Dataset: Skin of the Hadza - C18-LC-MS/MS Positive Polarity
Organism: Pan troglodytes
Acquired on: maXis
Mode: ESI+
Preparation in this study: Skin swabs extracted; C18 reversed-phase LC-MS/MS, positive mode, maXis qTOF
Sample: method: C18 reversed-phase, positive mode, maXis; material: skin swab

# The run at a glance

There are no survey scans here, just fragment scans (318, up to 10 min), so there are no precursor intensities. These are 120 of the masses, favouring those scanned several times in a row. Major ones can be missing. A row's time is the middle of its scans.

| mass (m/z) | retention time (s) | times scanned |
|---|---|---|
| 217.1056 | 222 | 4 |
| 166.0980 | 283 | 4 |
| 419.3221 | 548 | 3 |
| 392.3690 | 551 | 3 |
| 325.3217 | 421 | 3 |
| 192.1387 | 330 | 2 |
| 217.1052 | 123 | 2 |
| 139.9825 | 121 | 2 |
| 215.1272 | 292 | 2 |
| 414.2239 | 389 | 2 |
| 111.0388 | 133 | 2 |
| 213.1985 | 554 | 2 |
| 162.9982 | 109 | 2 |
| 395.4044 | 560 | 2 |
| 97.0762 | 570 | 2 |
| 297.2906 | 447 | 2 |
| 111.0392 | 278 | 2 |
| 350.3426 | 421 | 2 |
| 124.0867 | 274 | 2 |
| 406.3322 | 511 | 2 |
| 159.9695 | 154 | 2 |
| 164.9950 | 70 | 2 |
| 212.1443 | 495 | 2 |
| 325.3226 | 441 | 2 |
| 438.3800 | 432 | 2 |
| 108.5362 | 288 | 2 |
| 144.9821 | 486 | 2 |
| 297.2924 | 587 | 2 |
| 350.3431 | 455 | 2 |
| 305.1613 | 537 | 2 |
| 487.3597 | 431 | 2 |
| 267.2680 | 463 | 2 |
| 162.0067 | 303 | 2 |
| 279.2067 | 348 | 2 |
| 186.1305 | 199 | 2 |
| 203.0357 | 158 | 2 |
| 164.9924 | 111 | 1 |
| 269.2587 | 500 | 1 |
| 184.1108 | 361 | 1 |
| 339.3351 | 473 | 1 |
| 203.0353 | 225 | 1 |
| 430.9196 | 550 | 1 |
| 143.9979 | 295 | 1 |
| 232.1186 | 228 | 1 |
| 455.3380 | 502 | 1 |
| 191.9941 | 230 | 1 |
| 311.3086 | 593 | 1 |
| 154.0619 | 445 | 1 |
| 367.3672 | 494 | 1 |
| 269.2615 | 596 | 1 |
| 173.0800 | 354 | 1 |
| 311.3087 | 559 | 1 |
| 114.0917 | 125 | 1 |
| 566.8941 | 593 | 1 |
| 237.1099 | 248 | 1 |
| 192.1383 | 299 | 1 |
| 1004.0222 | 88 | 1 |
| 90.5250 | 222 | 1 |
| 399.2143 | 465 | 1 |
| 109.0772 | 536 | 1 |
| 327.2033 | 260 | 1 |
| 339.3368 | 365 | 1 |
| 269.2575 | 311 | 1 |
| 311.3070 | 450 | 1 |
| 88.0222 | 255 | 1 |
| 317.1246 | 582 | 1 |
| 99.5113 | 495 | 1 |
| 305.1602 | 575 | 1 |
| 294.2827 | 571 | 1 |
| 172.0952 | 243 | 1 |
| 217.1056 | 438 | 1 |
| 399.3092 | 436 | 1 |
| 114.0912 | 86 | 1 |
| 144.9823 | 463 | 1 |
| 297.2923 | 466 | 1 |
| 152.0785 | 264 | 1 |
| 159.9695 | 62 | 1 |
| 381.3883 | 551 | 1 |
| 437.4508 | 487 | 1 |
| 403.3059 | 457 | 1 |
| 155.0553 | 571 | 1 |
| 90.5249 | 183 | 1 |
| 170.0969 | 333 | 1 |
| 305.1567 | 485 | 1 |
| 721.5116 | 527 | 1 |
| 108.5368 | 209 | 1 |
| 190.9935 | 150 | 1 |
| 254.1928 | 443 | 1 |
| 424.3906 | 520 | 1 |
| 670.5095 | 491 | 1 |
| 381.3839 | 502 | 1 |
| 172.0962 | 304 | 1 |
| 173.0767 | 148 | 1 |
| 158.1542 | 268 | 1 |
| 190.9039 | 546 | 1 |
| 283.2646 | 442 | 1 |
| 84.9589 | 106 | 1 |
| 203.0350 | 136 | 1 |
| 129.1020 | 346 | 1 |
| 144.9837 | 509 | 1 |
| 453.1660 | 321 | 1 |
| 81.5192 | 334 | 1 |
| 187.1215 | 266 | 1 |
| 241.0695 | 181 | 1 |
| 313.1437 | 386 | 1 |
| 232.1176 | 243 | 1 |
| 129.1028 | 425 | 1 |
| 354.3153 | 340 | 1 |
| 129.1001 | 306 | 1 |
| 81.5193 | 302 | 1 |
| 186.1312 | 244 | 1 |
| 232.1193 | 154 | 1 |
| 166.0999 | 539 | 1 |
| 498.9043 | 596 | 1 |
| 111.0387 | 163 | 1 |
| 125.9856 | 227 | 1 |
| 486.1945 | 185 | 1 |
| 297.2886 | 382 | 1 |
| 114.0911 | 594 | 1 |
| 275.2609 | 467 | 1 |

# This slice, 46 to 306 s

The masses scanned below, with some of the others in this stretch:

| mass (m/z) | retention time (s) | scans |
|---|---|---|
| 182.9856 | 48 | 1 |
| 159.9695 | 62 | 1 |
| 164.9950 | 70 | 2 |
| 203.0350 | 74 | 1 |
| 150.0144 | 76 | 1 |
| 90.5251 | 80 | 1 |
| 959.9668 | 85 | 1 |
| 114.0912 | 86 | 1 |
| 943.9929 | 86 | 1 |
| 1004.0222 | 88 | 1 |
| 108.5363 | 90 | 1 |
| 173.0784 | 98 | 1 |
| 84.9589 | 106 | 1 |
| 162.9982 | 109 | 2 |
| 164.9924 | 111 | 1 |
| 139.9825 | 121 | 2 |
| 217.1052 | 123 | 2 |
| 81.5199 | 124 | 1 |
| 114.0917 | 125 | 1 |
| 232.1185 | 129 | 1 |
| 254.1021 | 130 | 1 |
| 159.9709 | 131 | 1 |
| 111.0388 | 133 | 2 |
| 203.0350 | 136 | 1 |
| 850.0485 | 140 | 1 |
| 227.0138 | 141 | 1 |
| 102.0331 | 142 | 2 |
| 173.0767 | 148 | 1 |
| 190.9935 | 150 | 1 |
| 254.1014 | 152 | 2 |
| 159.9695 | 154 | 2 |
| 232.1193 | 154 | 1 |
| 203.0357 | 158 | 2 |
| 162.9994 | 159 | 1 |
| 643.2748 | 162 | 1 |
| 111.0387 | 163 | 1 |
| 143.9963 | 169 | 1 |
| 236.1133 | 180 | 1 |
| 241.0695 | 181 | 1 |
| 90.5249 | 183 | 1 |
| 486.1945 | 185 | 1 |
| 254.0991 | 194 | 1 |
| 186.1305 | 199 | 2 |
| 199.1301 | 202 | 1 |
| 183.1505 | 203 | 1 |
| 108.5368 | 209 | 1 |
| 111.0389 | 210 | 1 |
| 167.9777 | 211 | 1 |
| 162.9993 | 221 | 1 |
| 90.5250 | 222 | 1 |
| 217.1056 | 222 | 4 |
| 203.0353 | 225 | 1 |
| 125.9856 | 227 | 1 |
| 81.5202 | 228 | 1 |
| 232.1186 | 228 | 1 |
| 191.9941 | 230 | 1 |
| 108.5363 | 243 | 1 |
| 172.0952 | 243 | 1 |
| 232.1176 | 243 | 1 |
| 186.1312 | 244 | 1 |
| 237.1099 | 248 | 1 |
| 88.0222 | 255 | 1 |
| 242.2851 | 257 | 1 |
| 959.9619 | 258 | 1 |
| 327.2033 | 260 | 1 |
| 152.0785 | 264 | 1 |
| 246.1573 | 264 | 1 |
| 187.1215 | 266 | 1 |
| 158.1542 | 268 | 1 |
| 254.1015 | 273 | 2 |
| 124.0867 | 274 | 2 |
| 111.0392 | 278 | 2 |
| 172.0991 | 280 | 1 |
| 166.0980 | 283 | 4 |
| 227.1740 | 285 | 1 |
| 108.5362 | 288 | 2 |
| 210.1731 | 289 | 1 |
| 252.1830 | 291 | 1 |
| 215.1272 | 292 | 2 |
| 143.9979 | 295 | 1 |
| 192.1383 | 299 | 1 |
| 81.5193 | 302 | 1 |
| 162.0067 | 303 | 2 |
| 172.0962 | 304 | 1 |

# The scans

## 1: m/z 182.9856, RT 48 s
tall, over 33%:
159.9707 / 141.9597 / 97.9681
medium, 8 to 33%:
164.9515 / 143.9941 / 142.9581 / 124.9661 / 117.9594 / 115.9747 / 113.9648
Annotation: Reads as inorganic or metal-containing ion.

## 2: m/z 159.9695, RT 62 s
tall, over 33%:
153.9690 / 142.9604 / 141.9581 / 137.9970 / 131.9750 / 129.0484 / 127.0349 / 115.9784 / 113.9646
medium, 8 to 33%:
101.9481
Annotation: Reads as inorganic or metal-containing ion. This scan alone may not settle the call.

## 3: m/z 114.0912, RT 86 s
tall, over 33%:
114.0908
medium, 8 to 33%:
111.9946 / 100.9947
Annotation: Best ion formula, uncertain: C6H12NO+. This scan alone may not settle the call.

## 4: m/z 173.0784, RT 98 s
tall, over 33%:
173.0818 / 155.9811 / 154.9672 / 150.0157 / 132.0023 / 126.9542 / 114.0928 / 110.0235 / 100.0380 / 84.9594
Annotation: Not annotated.

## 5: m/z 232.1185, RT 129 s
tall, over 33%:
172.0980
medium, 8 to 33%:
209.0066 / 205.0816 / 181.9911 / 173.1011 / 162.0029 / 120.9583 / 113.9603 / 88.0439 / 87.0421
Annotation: Best ion formula, uncertain: C10H18NO5+. Much of the strong signal is not assigned to this ion.

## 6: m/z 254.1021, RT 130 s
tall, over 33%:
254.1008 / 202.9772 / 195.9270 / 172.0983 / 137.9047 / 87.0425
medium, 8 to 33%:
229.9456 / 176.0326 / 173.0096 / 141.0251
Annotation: Best ion formula, uncertain: C10H17NNaO5+. Another ion of the same compound would help confirm this.

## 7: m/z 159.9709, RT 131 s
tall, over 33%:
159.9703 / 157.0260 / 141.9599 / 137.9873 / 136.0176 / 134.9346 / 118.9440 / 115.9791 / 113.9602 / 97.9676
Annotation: Reads as inorganic or metal-containing ion. This scan alone may not settle the call.

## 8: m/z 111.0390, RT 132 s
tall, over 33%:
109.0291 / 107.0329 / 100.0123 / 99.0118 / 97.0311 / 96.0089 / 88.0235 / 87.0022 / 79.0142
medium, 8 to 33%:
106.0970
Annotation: Unknown.

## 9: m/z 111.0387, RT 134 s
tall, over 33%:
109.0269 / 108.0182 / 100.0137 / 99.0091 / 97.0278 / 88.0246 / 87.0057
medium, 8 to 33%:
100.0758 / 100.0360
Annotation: Unassigned.

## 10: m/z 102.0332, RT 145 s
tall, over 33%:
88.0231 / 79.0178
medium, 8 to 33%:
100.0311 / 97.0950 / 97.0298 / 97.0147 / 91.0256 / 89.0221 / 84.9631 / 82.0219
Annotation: No annotation.

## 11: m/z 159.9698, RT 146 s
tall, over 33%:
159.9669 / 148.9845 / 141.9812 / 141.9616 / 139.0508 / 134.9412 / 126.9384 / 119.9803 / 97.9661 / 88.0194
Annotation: Reads as inorganic or metal-containing ion. This scan alone may not settle the call.

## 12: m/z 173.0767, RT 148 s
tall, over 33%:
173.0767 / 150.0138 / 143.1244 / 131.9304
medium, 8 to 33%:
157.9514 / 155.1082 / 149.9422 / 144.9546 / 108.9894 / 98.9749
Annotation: Unassigned.

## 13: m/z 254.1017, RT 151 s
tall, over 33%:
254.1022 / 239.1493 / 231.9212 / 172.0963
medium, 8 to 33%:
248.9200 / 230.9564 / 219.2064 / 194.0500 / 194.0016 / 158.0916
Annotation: Best ion formula, uncertain: C10H17NNaO5+. This scan alone may not settle the call. Much of the strong signal is not assigned to this ion.

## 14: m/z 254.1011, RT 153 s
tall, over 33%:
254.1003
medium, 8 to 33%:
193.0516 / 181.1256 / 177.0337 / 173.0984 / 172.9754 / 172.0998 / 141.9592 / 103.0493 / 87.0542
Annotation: Ion formula C10H17NNaO5+; adduct and structure open. This scan alone may not settle the call. Much of the strong signal is not assigned to this ion.

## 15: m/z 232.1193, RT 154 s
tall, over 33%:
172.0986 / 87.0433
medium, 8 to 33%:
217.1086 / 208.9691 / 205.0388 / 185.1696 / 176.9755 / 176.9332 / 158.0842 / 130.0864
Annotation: Ion C10H18NO5+, likely [M+H]+ of C10H17NO5; structure open.

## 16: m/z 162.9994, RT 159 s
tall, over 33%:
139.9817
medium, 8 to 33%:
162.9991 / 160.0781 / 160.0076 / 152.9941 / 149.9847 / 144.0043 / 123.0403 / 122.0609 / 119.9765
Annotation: Reads as inorganic or metal-containing ion. This scan alone may not settle the call.

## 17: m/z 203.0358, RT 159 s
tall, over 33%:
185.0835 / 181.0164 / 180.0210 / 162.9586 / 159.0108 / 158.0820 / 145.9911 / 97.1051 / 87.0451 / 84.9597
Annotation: Not annotated.

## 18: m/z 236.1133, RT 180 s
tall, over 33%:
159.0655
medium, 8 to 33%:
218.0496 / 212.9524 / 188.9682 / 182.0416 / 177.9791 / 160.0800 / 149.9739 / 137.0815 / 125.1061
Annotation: Best ion formula, uncertain: C9H18NO6+. This scan alone may not settle the call.

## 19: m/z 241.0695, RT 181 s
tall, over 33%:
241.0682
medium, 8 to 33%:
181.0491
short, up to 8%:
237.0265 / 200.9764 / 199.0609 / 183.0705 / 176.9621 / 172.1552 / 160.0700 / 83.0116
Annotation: Tentatively triacetin, CC(=O)OCC(COC(C)=O)OC(C)=O (C9H14O6, [M+Na]+).
Structure candidates for C9H14O6 [M+Na]+, most likely first: triacetin, CC(=O)OCC(COC(C)=O)OC(C)=O, p=0.57; dimethyl 3-acetyloxypentanedioate, COC(=O)CC(CC(=O)OC)OC(C)=O, p=0.04; 3,3-diacetyloxypropyl acetate, CC(=O)OCCC(OC(C)=O)OC(C)=O, p=0.04; other, p=0.35

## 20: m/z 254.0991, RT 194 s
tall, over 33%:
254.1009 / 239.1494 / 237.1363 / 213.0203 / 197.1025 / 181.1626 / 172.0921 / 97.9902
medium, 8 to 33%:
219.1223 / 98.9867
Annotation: Best ion formula, uncertain: C10H17NNaO5+. Another ion of the same compound would help confirm this. Much of the strong signal is not assigned to this ion.

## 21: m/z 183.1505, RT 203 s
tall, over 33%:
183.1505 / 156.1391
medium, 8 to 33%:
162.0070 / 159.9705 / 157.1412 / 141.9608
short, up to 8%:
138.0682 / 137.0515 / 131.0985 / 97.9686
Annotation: Ion C10H19N2O+, likely [M+H]+ of C10H18N2O; structure open. This scan alone may not settle the call.

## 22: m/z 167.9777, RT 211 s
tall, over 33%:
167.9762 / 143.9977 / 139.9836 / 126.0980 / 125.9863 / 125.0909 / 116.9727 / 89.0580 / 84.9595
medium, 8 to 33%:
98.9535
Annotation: Losses from the precursor: CO to 139.9836.

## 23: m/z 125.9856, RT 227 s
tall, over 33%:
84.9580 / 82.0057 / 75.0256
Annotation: Reads as inorganic or metal-containing ion. This scan alone may not settle the call.

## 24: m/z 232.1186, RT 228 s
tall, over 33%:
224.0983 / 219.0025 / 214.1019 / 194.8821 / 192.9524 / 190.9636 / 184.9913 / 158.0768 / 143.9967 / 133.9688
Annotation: Best ion formula, uncertain: C10H18NO5+. This scan alone may not settle the call. Much of the strong signal is not assigned to this ion.

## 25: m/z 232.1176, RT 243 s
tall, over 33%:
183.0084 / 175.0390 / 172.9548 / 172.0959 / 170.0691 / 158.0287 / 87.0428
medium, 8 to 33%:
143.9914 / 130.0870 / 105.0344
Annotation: Best ion formula, uncertain: C10H18NO5+. This scan alone may not settle the call. Much of the strong signal is not assigned to this ion.

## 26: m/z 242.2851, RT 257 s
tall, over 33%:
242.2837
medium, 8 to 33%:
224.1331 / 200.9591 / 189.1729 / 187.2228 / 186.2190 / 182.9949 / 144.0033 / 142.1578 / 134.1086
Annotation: Ion formula C16H36N+; adduct and structure open.

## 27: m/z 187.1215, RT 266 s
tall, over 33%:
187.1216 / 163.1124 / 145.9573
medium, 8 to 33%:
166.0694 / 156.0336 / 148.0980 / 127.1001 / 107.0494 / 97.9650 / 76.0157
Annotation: Ion formula C10H16N2Na+; adduct and structure open. Another ion of the same compound would help confirm this. Much of the strong signal is not assigned to this ion.

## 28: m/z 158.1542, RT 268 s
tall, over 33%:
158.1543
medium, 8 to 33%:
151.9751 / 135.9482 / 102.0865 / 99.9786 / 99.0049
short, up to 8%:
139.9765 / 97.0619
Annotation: Best ion formula, uncertain: C9H20NO+. This scan alone may not settle the call.

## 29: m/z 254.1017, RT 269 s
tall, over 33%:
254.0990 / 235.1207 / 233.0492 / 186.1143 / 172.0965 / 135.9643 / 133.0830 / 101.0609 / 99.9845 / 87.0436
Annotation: By mass alone: 101.0609 C5H9O2+, 87.0436 C4H7O2+.

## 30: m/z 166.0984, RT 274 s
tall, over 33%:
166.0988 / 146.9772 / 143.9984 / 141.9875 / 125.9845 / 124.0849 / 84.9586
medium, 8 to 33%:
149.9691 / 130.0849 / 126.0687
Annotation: Best ion formula, uncertain: C8H12N3O+. This scan alone may not settle the call. Much of the strong signal is not assigned to this ion.

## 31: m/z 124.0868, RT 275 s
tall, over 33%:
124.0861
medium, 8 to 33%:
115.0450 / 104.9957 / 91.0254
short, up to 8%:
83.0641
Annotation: Best ion formula, uncertain: C6H10N3+.

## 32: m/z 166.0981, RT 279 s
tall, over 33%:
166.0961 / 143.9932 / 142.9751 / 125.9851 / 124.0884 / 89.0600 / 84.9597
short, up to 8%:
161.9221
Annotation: Losses from the precursor: C2H2O to 124.0884. By mass alone: 89.0600 C4H9O2+. Commonly read as 89.0600 (polyethylene glycol unit), though other structures fit.

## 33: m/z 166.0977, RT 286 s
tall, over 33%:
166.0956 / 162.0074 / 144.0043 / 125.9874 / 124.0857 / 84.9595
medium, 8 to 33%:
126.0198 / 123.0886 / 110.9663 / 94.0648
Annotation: Unknown.

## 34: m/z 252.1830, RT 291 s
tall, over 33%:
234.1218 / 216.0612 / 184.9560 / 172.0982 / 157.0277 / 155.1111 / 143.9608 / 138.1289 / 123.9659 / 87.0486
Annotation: No annotation.

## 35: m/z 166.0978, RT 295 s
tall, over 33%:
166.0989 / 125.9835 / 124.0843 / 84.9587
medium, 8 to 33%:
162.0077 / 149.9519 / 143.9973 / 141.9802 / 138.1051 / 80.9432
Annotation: Best ion formula, uncertain: C8H12N3O+. This scan alone may not settle the call. Much of the strong signal is not assigned to this ion.

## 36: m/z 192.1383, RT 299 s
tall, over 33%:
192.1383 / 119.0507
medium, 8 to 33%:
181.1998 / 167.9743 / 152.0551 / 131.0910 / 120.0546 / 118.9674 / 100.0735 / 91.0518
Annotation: Ion formula C12H18NO+; adduct and structure open. Much of the strong signal is not assigned to this ion.

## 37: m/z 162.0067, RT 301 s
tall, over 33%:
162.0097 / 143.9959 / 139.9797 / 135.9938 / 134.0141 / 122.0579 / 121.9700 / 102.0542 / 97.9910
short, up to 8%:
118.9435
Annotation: Losses from the precursor: H2O to 143.9959, CH2O2 + H2O to 97.9910.

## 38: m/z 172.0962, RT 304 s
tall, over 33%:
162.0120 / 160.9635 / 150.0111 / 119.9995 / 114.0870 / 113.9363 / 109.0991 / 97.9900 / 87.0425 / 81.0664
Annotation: Best ion formula, uncertain: C8H14NO3+. This scan alone may not settle the call. Much of the strong signal is not assigned to this ion.

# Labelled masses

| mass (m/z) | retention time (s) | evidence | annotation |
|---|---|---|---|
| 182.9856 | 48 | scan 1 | probably an inorganic or metal-containing ion |
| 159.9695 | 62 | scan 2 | probably an inorganic or metal-containing ion |
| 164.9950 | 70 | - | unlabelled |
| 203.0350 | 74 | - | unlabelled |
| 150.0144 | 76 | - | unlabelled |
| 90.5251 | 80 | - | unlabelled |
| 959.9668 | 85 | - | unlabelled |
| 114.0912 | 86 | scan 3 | tentatively C6H12NO+ |
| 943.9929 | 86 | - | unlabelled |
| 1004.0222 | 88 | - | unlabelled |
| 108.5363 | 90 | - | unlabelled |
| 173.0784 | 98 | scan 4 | unlabelled |
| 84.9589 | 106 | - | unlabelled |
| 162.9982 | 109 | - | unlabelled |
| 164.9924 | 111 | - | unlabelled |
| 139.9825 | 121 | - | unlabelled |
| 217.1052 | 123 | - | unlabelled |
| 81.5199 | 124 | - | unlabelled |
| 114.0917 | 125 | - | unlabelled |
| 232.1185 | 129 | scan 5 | tentatively C10H18NO5+ (the spectrum may be mixed) |
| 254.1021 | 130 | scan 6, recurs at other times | tentatively C10H17NNaO5+ (perhaps background, or a peak's tail) |
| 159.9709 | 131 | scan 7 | probably an inorganic or metal-containing ion |
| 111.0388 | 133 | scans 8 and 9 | unlabelled |
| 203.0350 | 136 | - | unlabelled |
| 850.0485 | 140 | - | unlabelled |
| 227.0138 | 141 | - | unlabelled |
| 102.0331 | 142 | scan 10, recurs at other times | unlabelled (perhaps background, or a peak's tail) |
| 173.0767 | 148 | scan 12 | unlabelled |
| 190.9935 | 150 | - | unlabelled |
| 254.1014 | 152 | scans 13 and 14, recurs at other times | tentatively C10H17NNaO5+ (the spectrum may be mixed) (perhaps background, or a peak's tail) |
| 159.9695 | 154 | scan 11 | probably an inorganic or metal-containing ion |
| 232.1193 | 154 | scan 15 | probably C10H17NO5 [M+H]+ |
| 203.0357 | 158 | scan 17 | unlabelled |
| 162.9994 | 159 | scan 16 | probably an inorganic or metal-containing ion |
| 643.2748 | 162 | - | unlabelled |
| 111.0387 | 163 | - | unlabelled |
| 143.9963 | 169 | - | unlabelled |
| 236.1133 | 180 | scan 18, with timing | probably [M+NH4]+ of the molecule that gives 241.0695 (tentatively triacetin) |
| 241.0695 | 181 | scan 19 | tentatively triacetin, C9H14O6 [M+Na]+ |
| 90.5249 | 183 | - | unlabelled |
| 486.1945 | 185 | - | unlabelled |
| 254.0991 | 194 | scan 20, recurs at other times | tentatively C10H17NNaO5+ (the spectrum may be mixed) (perhaps background, or a peak's tail) |
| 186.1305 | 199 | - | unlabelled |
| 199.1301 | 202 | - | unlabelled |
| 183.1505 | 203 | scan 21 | probably C10H18N2O [M+H]+ |
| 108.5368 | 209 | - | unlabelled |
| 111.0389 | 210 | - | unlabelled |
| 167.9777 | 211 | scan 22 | unlabelled |
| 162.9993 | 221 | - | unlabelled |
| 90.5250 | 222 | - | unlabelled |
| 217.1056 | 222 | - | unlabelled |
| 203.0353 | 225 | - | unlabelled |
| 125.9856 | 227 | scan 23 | probably an inorganic or metal-containing ion |
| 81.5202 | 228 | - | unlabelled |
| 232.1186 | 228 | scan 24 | tentatively C10H18NO5+ (the spectrum may be mixed) |
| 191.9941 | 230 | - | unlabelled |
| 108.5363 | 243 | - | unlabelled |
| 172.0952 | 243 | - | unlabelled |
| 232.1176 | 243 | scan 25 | tentatively C10H18NO5+ (the spectrum may be mixed) |
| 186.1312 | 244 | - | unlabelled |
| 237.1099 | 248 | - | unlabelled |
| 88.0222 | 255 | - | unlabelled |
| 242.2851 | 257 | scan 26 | probably C16H36N+ |
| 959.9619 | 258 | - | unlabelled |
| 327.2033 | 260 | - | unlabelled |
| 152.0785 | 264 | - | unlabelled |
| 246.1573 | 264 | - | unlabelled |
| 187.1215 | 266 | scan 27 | probably C10H16N2Na+ (the spectrum may be mixed) |
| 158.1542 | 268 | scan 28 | tentatively C9H20NO+ |
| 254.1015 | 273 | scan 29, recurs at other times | unlabelled (perhaps background, or a peak's tail) |
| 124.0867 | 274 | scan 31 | tentatively C6H10N3+ |
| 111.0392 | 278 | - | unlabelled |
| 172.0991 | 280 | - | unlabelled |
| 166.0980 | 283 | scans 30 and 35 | tentatively C8H12N3O+ (the spectrum may be mixed) |
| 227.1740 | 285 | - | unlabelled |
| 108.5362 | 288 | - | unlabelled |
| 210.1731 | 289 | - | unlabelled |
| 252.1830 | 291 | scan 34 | unlabelled |
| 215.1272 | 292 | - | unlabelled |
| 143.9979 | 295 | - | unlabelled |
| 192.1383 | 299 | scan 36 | probably C12H18NO+ (the spectrum may be mixed) |
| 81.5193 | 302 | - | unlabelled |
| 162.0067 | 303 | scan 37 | unlabelled |
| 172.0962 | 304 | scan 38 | tentatively C8H14NO3+ (the spectrum may be mixed) |

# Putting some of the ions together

- At 181 s, 2 masses probably come from one molecule, tentatively triacetin (C9H14O6): 241.0695 [M+Na]+ and 236.1133 [M+NH4]+.